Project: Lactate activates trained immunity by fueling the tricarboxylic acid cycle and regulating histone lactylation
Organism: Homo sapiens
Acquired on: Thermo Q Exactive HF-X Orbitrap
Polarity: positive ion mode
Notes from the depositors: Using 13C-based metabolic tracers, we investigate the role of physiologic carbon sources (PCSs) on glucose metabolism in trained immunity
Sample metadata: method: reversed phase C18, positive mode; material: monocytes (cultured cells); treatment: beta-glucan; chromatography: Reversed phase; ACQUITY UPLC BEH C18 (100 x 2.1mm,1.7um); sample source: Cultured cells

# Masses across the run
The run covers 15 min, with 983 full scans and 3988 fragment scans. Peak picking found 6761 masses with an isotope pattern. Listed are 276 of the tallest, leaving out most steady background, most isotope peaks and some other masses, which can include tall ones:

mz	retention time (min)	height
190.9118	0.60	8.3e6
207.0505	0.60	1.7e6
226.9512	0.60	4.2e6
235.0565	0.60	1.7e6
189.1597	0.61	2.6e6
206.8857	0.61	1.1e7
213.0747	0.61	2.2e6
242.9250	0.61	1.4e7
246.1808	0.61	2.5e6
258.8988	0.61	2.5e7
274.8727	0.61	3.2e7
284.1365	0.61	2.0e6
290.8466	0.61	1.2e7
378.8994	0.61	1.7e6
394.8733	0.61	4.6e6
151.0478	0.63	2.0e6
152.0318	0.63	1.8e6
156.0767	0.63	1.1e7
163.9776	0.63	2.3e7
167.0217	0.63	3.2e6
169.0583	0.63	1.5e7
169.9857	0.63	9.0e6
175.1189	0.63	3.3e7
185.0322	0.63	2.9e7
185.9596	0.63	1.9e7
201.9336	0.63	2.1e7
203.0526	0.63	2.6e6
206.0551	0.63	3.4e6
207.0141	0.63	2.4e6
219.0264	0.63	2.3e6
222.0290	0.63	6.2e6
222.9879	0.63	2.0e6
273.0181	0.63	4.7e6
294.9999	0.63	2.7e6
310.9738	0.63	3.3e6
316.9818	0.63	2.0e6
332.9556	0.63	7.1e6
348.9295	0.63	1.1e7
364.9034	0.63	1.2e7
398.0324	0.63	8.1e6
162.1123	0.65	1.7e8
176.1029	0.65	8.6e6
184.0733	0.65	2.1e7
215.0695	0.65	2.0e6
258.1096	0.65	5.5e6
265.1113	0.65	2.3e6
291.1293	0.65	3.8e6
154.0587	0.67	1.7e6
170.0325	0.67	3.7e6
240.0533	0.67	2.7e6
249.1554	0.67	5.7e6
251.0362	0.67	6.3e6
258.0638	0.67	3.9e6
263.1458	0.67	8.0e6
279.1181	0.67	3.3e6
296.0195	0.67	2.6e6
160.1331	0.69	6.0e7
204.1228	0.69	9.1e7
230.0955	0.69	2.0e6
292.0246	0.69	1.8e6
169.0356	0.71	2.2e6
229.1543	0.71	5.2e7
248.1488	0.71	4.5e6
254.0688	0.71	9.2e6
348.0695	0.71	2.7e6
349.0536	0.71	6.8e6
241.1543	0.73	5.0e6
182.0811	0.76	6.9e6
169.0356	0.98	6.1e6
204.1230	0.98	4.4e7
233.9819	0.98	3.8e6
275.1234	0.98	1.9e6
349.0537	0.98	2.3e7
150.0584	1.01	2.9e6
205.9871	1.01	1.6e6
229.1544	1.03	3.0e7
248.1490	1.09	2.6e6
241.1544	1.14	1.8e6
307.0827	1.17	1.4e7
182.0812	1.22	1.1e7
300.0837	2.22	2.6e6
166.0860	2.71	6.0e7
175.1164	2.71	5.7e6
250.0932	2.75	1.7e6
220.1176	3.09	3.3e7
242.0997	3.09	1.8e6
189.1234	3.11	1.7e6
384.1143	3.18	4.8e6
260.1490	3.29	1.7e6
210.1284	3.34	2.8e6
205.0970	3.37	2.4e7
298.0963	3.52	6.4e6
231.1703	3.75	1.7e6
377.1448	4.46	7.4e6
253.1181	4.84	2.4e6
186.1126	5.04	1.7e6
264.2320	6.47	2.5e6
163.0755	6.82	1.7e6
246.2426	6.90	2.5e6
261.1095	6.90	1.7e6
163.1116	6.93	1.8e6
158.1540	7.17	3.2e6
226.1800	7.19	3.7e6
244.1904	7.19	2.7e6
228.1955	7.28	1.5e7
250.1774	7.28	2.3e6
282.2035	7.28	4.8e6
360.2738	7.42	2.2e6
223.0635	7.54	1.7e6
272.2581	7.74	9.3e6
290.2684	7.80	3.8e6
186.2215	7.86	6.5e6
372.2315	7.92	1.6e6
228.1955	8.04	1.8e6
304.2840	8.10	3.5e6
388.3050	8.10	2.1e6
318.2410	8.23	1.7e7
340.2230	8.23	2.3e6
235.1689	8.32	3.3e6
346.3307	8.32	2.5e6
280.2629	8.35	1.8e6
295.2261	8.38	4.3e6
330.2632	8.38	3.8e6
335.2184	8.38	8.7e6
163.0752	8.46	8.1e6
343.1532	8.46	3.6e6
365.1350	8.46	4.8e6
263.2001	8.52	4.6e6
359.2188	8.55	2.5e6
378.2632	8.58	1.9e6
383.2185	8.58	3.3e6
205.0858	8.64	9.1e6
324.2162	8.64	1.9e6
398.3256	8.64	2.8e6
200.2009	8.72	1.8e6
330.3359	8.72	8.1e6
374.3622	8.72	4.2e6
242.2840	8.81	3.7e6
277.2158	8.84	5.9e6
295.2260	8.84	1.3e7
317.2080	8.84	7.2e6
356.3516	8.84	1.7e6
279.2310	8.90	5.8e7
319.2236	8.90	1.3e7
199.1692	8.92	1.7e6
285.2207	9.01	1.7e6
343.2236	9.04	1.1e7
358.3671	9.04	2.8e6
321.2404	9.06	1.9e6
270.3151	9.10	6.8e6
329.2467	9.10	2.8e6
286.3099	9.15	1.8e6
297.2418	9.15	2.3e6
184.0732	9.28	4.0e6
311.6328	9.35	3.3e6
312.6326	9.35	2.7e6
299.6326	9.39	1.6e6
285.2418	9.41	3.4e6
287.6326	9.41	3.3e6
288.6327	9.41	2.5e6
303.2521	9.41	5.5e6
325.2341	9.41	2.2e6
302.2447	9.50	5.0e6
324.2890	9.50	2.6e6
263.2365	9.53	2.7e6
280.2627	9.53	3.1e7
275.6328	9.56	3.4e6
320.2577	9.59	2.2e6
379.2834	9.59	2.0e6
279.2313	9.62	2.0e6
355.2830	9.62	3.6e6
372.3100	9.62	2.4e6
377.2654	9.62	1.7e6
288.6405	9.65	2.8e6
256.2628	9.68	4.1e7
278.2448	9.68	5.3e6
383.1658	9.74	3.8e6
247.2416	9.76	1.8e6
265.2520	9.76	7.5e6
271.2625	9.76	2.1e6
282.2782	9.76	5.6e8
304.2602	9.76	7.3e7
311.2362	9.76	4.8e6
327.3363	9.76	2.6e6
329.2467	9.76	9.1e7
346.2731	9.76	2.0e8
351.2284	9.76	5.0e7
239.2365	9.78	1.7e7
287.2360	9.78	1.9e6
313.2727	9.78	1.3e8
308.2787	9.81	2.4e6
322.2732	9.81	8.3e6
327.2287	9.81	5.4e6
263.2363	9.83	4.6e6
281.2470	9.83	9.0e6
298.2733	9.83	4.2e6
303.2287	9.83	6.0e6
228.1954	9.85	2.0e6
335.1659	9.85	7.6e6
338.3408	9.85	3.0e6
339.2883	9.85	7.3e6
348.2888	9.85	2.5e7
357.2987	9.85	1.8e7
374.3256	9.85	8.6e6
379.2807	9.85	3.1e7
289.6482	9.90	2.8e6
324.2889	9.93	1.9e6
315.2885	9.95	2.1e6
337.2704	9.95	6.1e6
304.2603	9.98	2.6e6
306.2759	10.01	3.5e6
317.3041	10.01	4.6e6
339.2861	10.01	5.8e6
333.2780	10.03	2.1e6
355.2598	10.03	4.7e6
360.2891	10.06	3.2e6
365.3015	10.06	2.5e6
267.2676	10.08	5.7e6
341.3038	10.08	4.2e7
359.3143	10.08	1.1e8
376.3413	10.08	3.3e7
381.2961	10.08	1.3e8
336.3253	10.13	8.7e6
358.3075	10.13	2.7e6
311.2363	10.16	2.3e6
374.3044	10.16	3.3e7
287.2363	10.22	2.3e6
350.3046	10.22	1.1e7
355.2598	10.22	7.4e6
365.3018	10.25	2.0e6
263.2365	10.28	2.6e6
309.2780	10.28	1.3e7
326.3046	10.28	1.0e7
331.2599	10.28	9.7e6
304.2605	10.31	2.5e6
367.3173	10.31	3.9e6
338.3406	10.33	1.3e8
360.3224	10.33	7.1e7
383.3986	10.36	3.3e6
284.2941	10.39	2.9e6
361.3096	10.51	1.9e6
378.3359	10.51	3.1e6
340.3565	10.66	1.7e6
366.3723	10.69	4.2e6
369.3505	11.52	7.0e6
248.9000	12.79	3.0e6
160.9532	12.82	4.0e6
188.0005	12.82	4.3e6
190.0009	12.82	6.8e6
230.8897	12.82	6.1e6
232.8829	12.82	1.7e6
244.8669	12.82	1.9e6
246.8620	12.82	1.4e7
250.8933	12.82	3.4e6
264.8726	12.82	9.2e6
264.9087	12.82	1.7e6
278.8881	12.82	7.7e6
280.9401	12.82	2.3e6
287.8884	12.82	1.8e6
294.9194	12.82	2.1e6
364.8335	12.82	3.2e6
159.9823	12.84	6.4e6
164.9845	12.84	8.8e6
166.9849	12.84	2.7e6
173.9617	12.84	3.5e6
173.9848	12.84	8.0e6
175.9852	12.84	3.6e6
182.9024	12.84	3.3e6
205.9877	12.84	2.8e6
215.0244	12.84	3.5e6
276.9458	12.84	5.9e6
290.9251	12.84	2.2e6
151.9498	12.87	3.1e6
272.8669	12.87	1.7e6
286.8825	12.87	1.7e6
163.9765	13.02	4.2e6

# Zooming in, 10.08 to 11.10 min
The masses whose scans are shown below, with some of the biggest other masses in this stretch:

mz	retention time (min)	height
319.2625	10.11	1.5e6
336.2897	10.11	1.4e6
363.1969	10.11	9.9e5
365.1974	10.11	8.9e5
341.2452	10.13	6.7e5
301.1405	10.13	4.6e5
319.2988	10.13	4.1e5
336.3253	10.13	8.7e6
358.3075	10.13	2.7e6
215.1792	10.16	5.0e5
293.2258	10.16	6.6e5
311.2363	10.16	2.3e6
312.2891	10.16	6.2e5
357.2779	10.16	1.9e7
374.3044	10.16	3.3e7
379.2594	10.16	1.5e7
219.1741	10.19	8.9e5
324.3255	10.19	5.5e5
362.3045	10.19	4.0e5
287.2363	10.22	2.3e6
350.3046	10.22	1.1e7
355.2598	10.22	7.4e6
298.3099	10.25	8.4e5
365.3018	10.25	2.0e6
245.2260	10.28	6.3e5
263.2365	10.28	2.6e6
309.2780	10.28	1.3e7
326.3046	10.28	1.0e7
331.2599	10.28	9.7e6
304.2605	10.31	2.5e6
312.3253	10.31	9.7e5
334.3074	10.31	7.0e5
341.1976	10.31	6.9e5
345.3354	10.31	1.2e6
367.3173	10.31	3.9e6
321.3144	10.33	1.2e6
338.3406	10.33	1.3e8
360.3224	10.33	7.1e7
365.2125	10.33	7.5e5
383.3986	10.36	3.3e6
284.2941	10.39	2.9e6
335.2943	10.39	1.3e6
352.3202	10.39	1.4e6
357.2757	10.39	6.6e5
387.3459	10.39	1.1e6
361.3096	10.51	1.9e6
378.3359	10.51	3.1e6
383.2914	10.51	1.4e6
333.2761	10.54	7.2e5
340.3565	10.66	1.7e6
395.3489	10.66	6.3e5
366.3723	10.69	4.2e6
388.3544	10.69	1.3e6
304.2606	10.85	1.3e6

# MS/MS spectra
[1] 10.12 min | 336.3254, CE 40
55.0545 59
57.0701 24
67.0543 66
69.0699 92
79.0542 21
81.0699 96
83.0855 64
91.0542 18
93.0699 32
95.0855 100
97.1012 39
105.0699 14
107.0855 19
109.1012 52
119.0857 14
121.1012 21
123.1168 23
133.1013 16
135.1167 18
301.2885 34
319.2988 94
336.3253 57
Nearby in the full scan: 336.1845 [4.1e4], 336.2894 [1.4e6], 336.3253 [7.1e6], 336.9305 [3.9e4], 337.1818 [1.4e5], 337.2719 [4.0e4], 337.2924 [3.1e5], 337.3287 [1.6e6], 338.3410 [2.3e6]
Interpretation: Tentatively the lipid FA 22:2 amide (C22H41NO, [M+H]+). (p = 0.92).
Peak formulas, by exact mass:
  336.3253: precursor
  319.2988: C22H39O+ loss of NH3
  301.2885: C22H37+ loss of H2O + NH3
  135.1167: C10H15+
  133.1013: C10H13+
  123.1168: C9H15+
  121.1012: C9H13+
  119.0857: C9H11+
  109.1012: C8H13+
  107.0855: C8H11+
  105.0699: C8H9+
  97.1012: C7H13+
  95.0855: C7H11+
  93.0699: C7H9+
  91.0542: C7H7+
  83.0855: C6H11+
  81.0699: C6H9+
  79.0542: C6H7+
  69.0699: C5H9+
  67.0543: C5H7+
  57.0701: C4H9+
  55.0545: C4H7+

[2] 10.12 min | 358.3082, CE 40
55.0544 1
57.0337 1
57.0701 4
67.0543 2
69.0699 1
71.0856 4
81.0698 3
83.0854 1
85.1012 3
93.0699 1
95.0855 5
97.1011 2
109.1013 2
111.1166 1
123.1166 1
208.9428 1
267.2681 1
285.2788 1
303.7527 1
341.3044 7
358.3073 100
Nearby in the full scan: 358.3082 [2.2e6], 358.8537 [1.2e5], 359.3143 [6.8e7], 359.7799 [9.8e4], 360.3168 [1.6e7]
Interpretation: Comes out with scan 1, and the two masses fit one molecule, C22H41NO, as [M+H]+ there and [M+Na]+ here. From this scan alone: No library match. No confident formula. Small ions: 123.1166 C9H15+, 111.1166 C8H15+, 109.1013 C8H13+, 97.1011 C7H13+, 95.0855 C7H11+, 93.0699 C7H9+, 85.1012 C6H13+, 83.0854 C6H11+, 81.0698 C6H9+, 71.0856 C5H11+, 69.0699 C5H9+, 67.0543 C5H7+, 57.0701 C4H9+, 57.0337 C3H5O+, 55.0544 C4H7+.

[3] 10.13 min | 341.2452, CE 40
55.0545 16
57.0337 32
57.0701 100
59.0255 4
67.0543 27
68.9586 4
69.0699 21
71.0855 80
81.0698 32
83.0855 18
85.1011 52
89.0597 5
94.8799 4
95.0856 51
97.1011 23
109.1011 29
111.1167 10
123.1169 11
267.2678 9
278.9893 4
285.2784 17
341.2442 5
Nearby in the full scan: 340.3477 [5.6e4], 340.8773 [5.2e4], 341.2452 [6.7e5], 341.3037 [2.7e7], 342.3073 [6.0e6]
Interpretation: Composition C21H34NaO2+; not identified further. Another ion of the same compound would help confirm this. (p = 0.98).
Peak formulas, by exact mass:
  341.2442: precursor
  123.1169: C9H15+
  111.1167: C8H15+
  109.1011: C8H13+
  97.1011: C7H13+
  95.0856: C7H11+
  85.1011: C6H13+
  83.0855: C6H11+
  81.0698: C6H9+
  71.0855: C5H11+
  69.0699: C5H9+
  67.0543: C5H7+
  57.0701: C4H9+
  57.0337: C3H5O+
  55.0545: C4H7+

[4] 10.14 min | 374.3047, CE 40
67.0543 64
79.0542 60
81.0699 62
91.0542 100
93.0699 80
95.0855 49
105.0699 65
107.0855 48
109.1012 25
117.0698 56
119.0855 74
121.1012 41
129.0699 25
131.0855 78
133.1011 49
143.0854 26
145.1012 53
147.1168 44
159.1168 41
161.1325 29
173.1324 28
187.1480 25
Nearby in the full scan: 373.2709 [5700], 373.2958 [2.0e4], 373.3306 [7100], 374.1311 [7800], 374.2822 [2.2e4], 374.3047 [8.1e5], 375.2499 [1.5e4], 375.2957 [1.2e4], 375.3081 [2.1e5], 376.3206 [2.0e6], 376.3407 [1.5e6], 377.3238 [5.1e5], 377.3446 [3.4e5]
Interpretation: Composition C24H40NO2+; not identified further. (p = 0.99).
Peak formulas, by exact mass:
  187.1480: C14H19+ loss of C10H21NO2
  173.1324: C13H17+
  161.1325: C12H17+
  159.1168: C12H15+
  147.1168: C11H15+
  145.1012: C11H13+
  143.0854: C11H11+
  133.1011: C10H13+
  131.0855: C10H11+
  129.0699: C10H9+
  121.1012: C9H13+
  119.0855: C9H11+
  117.0698: C9H9+
  109.1012: C8H13+
  107.0855: C8H11+
  105.0699: C8H9+
  95.0855: C7H11+
  93.0699: C7H9+
  91.0542: C7H7+
  81.0699: C6H9+
  79.0542: C6H7+
  67.0543: C5H7+

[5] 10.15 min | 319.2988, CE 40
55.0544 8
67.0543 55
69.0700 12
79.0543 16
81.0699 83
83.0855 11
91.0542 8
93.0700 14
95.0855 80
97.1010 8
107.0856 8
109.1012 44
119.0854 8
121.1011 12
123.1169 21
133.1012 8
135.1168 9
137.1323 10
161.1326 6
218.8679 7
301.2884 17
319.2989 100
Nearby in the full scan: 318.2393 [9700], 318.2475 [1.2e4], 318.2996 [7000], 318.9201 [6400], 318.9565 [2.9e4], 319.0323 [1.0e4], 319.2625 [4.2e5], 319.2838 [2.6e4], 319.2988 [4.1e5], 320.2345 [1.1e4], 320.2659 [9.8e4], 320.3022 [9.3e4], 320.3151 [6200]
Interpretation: Comes out with scan 1, and together they fit one molecule, C22H41NO, as [M+H]+ there and [M+H-NH3]+ here. The ion is then C22H39O+.
Peak formulas, by exact mass:
  319.2989: precursor
  301.2884: C22H37+ loss of H2O
  161.1326: C12H17+ loss of C10H22O
  137.1323: C10H17+ loss of C12H22O
  135.1168: C10H15+ loss of C12H24O
  133.1012: C10H13+ loss of C12H26O
  123.1169: C9H15+ loss of C13H24O
  121.1011: C9H13+ loss of C13H26O
  119.0854: C9H11+
  109.1012: C8H13+
  107.0856: C8H11+
  97.1010: C7H13+
  95.0855: C7H11+
  93.0700: C7H9+
  91.0542: C7H7+
  83.0855: C6H11+
  81.0699: C6H9+
  79.0543: C6H7+
  69.0700: C5H9+
  67.0543: C5H7+
  55.0544: C4H7+

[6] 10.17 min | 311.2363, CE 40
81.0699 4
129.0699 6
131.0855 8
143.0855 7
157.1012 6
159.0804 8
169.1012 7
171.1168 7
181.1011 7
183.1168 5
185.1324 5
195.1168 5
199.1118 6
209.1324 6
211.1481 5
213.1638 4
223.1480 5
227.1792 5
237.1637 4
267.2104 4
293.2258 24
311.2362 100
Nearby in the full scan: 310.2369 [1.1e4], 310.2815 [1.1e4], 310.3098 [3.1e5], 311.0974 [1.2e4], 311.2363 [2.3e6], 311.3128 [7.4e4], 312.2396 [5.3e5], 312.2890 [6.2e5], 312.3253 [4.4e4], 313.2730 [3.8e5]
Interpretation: Composition C22H31O+; not identified further. (p = 0.99).
Peak formulas, by exact mass:
  311.2362: precursor
  293.2258: C22H29+ loss of H2O
  267.2104: C20H27+ loss of C2H4O
  237.1637: C18H21+ loss of C4H10O
  227.1792: C17H23+ loss of C5H8O
  223.1480: C17H19+ loss of C5H12O
  213.1638: C16H21+ loss of C6H10O
  211.1481: C16H19+ loss of C6H12O
  209.1324: C16H17+ loss of C6H14O
  199.1118: C14H15O+ loss of C8H16
  195.1168: C15H15+ loss of C7H16O
  185.1324: C14H17+ loss of C8H14O
  183.1168: C14H15+ loss of C8H16O
  181.1011: C14H13+ loss of C8H18O
  171.1168: C13H15+ loss of C9H16O
  169.1012: C13H13+ loss of C9H18O
  159.0804: C11H11O+ loss of C11H20
  157.1012: C12H13+ loss of C10H18O
  143.0855: C11H11+ loss of C11H20O
  131.0855: C10H11+ loss of C12H20O
  129.0699: C10H9+ loss of C12H22O
  81.0699: C6H9+

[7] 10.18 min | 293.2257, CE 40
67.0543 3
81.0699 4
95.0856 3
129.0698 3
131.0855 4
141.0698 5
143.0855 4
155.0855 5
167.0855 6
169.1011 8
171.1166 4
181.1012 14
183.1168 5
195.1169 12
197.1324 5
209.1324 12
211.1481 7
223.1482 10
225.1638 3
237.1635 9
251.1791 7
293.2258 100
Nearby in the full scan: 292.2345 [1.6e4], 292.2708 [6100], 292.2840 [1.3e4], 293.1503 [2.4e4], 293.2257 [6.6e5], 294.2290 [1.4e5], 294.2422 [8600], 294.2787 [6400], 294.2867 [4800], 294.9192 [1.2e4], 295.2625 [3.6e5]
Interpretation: Comes out with scan 6, whose fragments include this mass, so it may be a piece formed before the scan. Going by this scan only: Best ion formula, uncertain: C22H29+. (p = 0.54).
Peak formulas, by exact mass:
  293.2258: precursor
  251.1791: C19H23+ loss of C3H6
  237.1635: C18H21+ loss of C4H8
  225.1638: C17H21+ loss of C5H8
  223.1482: C17H19+ loss of C5H10
  211.1481: C16H19+ loss of C6H10
  209.1324: C16H17+ loss of C6H12
  197.1324: C15H17+ loss of C7H12
  195.1169: C15H15+ loss of C7H14
  183.1168: C14H15+ loss of C8H14
  181.1012: C14H13+ loss of C8H16
  171.1166: C13H15+ loss of C9H14
  169.1011: C13H13+ loss of C9H16
  167.0855: C13H11+ loss of C9H18
  155.0855: C12H11+ loss of C10H18
  143.0855: C11H11+ loss of C11H18
  141.0698: C11H9+ loss of C11H20
  131.0855: C10H11+ loss of C12H18
  129.0698: C10H9+ loss of C12H20
  95.0856: C7H11+ loss of C15H18
  81.0699: C6H9+
  67.0543: C5H7+

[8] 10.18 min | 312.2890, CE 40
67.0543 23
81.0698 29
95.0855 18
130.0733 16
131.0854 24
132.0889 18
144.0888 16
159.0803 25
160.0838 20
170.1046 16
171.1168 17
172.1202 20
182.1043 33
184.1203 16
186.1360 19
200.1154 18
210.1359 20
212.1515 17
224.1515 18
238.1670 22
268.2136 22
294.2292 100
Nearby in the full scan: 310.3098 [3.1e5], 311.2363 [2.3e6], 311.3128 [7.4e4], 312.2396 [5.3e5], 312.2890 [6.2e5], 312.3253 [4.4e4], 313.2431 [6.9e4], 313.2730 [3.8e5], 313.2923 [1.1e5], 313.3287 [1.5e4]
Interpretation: Best ion formula, uncertain: C19H38NO2+. The spectrum may be mixed.

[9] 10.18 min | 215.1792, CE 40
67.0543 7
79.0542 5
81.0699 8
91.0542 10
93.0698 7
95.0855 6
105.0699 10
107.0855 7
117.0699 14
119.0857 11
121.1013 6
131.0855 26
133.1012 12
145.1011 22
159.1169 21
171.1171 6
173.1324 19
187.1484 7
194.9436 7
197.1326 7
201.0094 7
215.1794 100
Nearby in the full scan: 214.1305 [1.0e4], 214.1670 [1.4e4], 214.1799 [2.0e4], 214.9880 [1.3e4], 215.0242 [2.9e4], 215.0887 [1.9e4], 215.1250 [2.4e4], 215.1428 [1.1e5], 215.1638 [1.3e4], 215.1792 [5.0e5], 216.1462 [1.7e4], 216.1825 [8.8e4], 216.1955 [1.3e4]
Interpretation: Composition C16H23+; not identified further. (p = 1.00).
Peak formulas, by exact mass:
  215.1794: precursor
  187.1484: C14H19+ loss of C2H4
  173.1324: C13H17+ loss of C3H6
  171.1171: C13H15+ loss of C3H8
  159.1169: C12H15+ loss of C4H8
  145.1011: C11H13+ loss of C5H10
  133.1012: C10H13+ loss of C6H10
  131.0855: C10H11+ loss of C6H12
  121.1013: C9H13+ loss of C7H10
  119.0857: C9H11+ loss of C7H12
  117.0699: C9H9+ loss of C7H14
  107.0855: C8H11+ loss of C8H12
  105.0699: C8H9+ loss of C8H14
  95.0855: C7H11+ loss of C9H12
  93.0698: C7H9+ loss of C9H14
  91.0542: C7H7+ loss of C9H16
  81.0699: C6H9+ loss of C10H14
  79.0542: C6H7+ loss of C10H16
  67.0543: C5H7+ loss of C11H16

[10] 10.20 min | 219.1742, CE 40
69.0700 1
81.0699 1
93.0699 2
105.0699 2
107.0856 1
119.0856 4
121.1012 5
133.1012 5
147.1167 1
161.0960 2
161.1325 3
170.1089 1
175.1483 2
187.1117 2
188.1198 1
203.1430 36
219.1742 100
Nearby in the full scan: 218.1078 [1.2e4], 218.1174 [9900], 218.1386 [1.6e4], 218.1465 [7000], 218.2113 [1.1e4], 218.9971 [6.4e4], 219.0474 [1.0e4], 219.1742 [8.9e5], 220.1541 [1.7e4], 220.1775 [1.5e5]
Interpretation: C15H24O2, seen as [M+H-H2O]+. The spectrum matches 3,5-Di-tert-butyl-4-hydroxybenzyl alcohol, CC(C)(C)c1cc(CO)cc(C(C)(C)C)c1O (MSI level 2).
Peak formulas, by exact mass:
  219.1742: precursor
  203.1430: C14H19O+ loss of CH4
  175.1483: C13H19+ loss of C2H4O
  161.1325: C12H17+ loss of C3H6O
  161.0960: C11H13O+ loss of C4H10
  147.1167: C11H15+ loss of C4H8O
  133.1012: C10H13+ loss of C5H10O
  121.1012: C9H13+ loss of C6H10O
  119.0856: C9H11+ loss of C6H12O
  107.0856: C8H11+ loss of C7H12O
  105.0699: C8H9+ loss of C7H14O
  93.0699: C7H9+ loss of C8H14O
  81.0699: C6H9+ loss of C9H14O
  69.0700: C5H9+ loss of C10H14O

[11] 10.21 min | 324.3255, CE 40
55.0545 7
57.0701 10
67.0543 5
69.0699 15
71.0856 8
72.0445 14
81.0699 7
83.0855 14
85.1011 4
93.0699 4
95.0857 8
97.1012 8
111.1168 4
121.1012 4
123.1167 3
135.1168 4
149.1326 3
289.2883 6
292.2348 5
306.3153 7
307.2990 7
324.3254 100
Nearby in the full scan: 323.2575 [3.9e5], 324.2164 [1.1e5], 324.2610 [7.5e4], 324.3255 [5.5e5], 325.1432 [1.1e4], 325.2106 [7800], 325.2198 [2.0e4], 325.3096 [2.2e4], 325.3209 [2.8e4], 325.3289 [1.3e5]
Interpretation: Likely the lipid FA 21:1 amide (C21H41NO, [M+H]+). (p = 0.73).
Peak formulas, by exact mass:
  324.3254: precursor
  307.2990: C21H39O+ loss of NH3
  306.3153: C21H40N+ loss of H2O
  289.2883: C21H37+ loss of H2O + NH3
  149.1326: C11H17+
  135.1168: C10H15+
  123.1167: C9H15+
  121.1012: C9H13+
  111.1168: C8H15+
  97.1012: C7H13+
  95.0857: C7H11+
  93.0699: C7H9+
  85.1011: C6H13+
  83.0855: C6H11+
  81.0699: C6H9+
  72.0445: C3H6NO+
  71.0856: C5H11+
  69.0699: C5H9+
  67.0543: C5H7+
  57.0701: C4H9+
  55.0545: C4H7+

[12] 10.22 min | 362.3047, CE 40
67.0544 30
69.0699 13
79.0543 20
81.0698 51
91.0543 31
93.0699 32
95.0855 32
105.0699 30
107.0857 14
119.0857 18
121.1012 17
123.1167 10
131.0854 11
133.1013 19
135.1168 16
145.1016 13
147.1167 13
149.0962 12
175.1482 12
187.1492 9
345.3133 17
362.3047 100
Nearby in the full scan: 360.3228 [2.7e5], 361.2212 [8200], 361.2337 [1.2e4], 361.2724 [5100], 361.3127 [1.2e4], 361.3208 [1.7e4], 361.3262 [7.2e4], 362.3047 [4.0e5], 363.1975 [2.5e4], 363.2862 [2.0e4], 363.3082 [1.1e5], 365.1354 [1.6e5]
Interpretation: Composition C23H40NO2+; not identified further. (p = 0.99).
Peak formulas, by exact mass:
  362.3047: precursor
  175.1482: C13H19+ loss of C10H21NO2
  149.0962: C10H13O+
  147.1167: C11H15+
  145.1016: C11H13+
  135.1168: C10H15+
  133.1013: C10H13+
  131.0854: C10H11+
  123.1167: C9H15+
  121.1012: C9H13+
  119.0857: C9H11+
  107.0857: C8H11+
  105.0699: C8H9+
  95.0855: C7H11+
  93.0699: C7H9+
  91.0543: C7H7+
  81.0698: C6H9+
  79.0543: C6H7+
  69.0699: C5H9+
  67.0544: C5H7+

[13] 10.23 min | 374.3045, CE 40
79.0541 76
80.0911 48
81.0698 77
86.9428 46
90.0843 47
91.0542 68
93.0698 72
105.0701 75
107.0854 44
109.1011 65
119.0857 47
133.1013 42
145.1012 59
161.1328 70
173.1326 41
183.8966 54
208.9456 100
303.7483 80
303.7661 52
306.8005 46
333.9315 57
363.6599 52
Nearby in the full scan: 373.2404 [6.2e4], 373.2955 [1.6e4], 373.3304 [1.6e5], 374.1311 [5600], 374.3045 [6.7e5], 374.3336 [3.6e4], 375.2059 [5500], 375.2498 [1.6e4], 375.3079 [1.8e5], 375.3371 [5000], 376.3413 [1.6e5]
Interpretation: Best ion formula, uncertain: C24H40NO2+. (p = 0.80).
Peak formulas, by exact mass:
  173.1326: C13H17+
  161.1328: C12H17+
  145.1012: C11H13+
  133.1013: C10H13+
  119.0857: C9H11+
  109.1011: C8H13+
  107.0854: C8H11+
  105.0701: C8H9+
  93.0698: C7H9+
  91.0542: C7H7+
  81.0698: C6H9+
  79.0541: C6H7+

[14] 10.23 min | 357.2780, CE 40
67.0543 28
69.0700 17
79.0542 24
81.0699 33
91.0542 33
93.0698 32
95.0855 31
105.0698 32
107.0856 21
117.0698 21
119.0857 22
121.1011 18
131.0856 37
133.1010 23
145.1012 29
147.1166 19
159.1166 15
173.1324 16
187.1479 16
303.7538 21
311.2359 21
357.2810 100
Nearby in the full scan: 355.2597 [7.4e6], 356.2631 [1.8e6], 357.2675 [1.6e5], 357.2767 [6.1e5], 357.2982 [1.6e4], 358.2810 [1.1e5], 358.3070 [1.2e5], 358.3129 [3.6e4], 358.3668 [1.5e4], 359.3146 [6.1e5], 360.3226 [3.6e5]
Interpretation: Appears at about the same time as scan 4, and together they fit one molecule, C24H36O2, as [M+NH4]+ there and [M+H]+ here. That would make the ion C24H37O2+.
Peak formulas, by exact mass:
  357.2810: precursor
  311.2359: C22H31O+ loss of C2H6O
  187.1479: C14H19+ loss of C10H18O2
  173.1324: C13H17+ loss of C11H20O2
  159.1166: C12H15+ loss of C12H22O2
  147.1166: C11H15+
  145.1012: C11H13+
  133.1010: C10H13+
  131.0856: C10H11+
  121.1011: C9H13+
  119.0857: C9H11+
  117.0698: C9H9+
  107.0856: C8H11+
  105.0698: C8H9+
  95.0855: C7H11+
  93.0698: C7H9+
  91.0542: C7H7+
  81.0699: C6H9+
  79.0542: C6H7+
  69.0700: C5H9+
  67.0543: C5H7+

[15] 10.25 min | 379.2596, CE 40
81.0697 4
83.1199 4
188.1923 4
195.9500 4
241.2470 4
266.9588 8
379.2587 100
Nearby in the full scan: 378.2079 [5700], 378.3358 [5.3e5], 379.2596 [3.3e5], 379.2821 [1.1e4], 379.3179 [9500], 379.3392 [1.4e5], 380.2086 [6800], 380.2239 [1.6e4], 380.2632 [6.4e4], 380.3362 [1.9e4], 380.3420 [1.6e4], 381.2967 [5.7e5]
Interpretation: Elutes with scan 4, and the two masses fit one molecule, C24H36O2, as [M+NH4]+ there and [M+Na]+ here. The ion is then C24H36NaO2+.

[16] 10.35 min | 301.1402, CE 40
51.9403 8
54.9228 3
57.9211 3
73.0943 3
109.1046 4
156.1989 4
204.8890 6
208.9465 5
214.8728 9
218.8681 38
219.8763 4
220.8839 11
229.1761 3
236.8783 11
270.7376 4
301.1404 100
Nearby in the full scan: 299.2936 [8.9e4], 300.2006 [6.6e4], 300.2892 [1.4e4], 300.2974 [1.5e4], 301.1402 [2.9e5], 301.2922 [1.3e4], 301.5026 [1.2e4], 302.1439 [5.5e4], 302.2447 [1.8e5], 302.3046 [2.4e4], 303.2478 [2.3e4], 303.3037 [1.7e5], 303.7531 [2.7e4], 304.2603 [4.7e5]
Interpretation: Composition C16H22NaO4+; not identified further. Another ion of the same compound would help confirm this.

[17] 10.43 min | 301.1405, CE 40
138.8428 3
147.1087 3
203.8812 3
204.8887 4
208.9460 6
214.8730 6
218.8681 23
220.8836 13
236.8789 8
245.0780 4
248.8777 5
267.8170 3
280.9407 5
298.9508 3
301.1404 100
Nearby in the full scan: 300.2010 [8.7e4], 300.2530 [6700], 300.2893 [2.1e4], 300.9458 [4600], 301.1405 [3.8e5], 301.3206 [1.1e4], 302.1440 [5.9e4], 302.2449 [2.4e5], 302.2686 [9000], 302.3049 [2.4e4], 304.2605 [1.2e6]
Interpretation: Composition C16H22NaO4+; not identified further. Another ion of the same compound would help confirm this.

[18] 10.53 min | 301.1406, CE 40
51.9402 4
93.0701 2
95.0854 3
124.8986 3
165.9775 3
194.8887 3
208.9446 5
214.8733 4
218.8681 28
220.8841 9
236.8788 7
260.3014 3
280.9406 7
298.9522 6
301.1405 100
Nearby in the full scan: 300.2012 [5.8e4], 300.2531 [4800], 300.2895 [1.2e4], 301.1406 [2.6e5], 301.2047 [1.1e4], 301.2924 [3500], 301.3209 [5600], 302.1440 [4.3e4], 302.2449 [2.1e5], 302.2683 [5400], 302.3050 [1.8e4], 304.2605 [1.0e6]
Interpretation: Composition C16H22NaO4+; not identified further. Another ion of the same compound would help confirm this.

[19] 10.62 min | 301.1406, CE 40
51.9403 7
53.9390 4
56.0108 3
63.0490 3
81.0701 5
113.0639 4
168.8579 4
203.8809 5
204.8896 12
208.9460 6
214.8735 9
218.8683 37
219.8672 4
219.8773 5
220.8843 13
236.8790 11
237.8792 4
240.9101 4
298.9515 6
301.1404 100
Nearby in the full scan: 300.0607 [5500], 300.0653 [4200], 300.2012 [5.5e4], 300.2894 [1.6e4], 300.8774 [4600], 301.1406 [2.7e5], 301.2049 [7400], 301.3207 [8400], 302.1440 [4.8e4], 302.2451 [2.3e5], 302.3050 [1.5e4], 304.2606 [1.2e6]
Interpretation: Composition C16H22NaO4+; not identified further. Another ion of the same compound would help confirm this.

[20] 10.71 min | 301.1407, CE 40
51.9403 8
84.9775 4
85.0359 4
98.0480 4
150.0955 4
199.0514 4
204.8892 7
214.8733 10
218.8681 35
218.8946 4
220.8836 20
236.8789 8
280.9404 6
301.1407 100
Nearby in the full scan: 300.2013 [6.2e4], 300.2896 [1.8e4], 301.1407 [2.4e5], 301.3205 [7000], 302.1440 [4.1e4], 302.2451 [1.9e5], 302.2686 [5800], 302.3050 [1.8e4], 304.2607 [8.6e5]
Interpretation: Composition C16H22NaO4+; not identified further. Another ion of the same compound would help confirm this.

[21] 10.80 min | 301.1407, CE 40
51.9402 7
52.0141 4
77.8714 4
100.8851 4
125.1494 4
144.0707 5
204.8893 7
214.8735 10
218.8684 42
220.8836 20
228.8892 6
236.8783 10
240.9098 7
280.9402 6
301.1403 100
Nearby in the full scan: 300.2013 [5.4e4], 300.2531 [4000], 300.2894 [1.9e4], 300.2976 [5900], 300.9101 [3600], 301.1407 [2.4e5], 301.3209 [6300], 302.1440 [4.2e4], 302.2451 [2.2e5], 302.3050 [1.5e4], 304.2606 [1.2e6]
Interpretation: Composition C16H22NaO4+; not identified further. Another ion of the same compound would help confirm this.

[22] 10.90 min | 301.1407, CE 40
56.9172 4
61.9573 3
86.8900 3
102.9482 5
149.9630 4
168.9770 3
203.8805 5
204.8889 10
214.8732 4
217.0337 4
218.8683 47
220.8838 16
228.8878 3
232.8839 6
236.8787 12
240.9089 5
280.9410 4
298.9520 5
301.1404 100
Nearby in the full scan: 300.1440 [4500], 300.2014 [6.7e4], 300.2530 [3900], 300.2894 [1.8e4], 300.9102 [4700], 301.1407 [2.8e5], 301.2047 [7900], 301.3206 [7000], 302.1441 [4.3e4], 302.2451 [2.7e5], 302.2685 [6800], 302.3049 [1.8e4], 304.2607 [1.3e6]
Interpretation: Composition C16H22NaO4+; not identified further. Another ion of the same compound would help confirm this.

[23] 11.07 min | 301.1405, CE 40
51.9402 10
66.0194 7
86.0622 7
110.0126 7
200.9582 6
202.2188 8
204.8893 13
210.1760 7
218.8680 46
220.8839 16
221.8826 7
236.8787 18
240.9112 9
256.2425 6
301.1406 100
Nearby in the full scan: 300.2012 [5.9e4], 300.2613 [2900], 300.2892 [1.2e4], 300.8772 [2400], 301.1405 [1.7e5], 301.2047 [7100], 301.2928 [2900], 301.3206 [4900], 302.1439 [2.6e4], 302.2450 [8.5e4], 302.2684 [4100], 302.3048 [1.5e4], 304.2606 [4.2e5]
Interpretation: Composition C16H22NaO4+; not identified further. Another ion of the same compound would help confirm this. Much of the strong signal is not assigned to this ion.

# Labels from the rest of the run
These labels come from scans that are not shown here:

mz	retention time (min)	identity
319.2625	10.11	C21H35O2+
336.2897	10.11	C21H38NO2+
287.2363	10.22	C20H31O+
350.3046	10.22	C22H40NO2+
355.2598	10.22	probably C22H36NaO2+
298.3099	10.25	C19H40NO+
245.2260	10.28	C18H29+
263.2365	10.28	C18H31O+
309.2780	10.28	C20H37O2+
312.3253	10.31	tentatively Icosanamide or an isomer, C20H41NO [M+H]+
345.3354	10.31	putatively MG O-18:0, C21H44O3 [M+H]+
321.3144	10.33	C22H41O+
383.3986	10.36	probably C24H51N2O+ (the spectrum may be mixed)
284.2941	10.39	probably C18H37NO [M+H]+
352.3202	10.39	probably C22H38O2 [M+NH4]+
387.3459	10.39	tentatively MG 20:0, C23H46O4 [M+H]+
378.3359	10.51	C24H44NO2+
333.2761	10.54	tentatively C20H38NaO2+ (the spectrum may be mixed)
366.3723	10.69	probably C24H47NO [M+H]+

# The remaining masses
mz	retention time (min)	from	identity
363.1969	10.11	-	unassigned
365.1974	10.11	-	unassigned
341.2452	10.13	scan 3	probably C21H34NaO2+
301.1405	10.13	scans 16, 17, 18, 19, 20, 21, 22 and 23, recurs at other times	probably C16H22NaO4+ (perhaps background, or a peak's tail)
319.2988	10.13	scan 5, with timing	probably [M+H-NH3]+ of the molecule that gives 336.3253 (tentatively FA 22:2 amide), usually a lab contaminant
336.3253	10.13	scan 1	tentatively FA 22:2 amide, C22H41NO [M+H]+, usually a lab contaminant
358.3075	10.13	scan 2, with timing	probably [M+Na]+ of the molecule that gives 336.3253 (tentatively FA 22:2 amide), usually a lab contaminant
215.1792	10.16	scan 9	C16H23+
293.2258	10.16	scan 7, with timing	C22H29+, probably an in-source fragment of the molecule that gives 311.2363 (C22H31O+)
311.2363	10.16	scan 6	C22H31O+
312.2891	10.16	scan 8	tentatively C19H38NO2+ (the spectrum may be mixed)
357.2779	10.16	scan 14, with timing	probably [M+H]+ of the molecule that gives 374.3044 (C24H36O2)
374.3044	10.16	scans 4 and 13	C24H40NO2+, which with 357.2779 and 379.2594 fits [M+NH4]+ of C24H36O2
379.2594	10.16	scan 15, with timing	probably [M+Na]+ of the molecule that gives 374.3044 (C24H36O2)
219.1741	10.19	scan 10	putatively 3,5-Di-tert-butyl-4-hydroxybenzyl alcohol, C15H24O2 [M+H-H2O]+, usually a lab contaminant
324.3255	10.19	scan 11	likely FA 21:1 amide, C21H41NO [M+H]+
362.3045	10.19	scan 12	C23H40NO2+
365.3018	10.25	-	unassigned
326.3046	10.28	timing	probably [M+NH4]+ of the molecule that gives 309.2780 (C20H36O2)
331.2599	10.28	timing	probably [M+Na]+ of the molecule that gives 309.2780 (C20H36O2)
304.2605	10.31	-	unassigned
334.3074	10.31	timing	probably [M+Na]+ of the molecule that gives 312.3253 (tentatively Icosanamide or an isomer)
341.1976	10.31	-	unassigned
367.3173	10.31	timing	probably [M+Na]+ of the molecule that gives 345.3354 (putatively MG O-18:0)
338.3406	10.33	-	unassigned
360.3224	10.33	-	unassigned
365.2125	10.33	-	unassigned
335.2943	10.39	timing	probably [M+H]+ of the molecule that gives 352.3202 (C22H38O2)
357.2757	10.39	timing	probably [M+Na]+ of the molecule that gives 352.3202 (C22H38O2)
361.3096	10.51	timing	probably [M+H]+ of the molecule that gives 378.3359 (C24H40O2)
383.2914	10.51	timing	probably [M+Na]+ of the molecule that gives 378.3359 (C24H40O2)
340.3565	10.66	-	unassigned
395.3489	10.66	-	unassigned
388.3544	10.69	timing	probably [M+Na]+ of the molecule that gives 366.3723 (C24H47NO)
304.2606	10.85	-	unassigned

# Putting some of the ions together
- At 10.13 min, 3 masses probably come from one molecule, tentatively FA 22:2 amide (C22H41NO), usually a lab contaminant: 336.3253 [M+H]+, 358.3075 [M+Na]+ and 319.2988 [M+H-NH3]+.
- At 10.16 min, 3 masses probably come from one molecule, C24H36O2: 374.3044 [M+NH4]+, 357.2779 [M+H]+ and 379.2594 [M+Na]+.
- At 10.28 min, 3 masses probably come from one molecule, C20H36O2: 309.2780 [M+H]+, 331.2599 [M+Na]+ and 326.3046 [M+NH4]+.
- At 10.31 min, 2 masses probably come from one molecule, putatively MG O-18:0 (C21H44O3): 345.3354 [M+H]+ and 367.3173 [M+Na]+.
- At 10.31 min, 2 masses probably come from one molecule, tentatively Icosanamide or an isomer (C20H41NO): 312.3253 [M+H]+ and 334.3074 [M+Na]+.
- At 10.39 min, 3 masses probably come from one molecule, C22H38O2: 352.3202 [M+NH4]+, 335.2943 [M+H]+ and 357.2757 [M+Na]+.
- At 10.51 min, 3 masses probably come from one molecule, C24H40O2: 378.3359 [M+NH4]+, 361.3096 [M+H]+ and 383.2914 [M+Na]+.
- At 10.69 min, 2 masses probably come from one molecule, C24H47NO: 366.3723 [M+H]+ and 388.3544 [M+Na]+.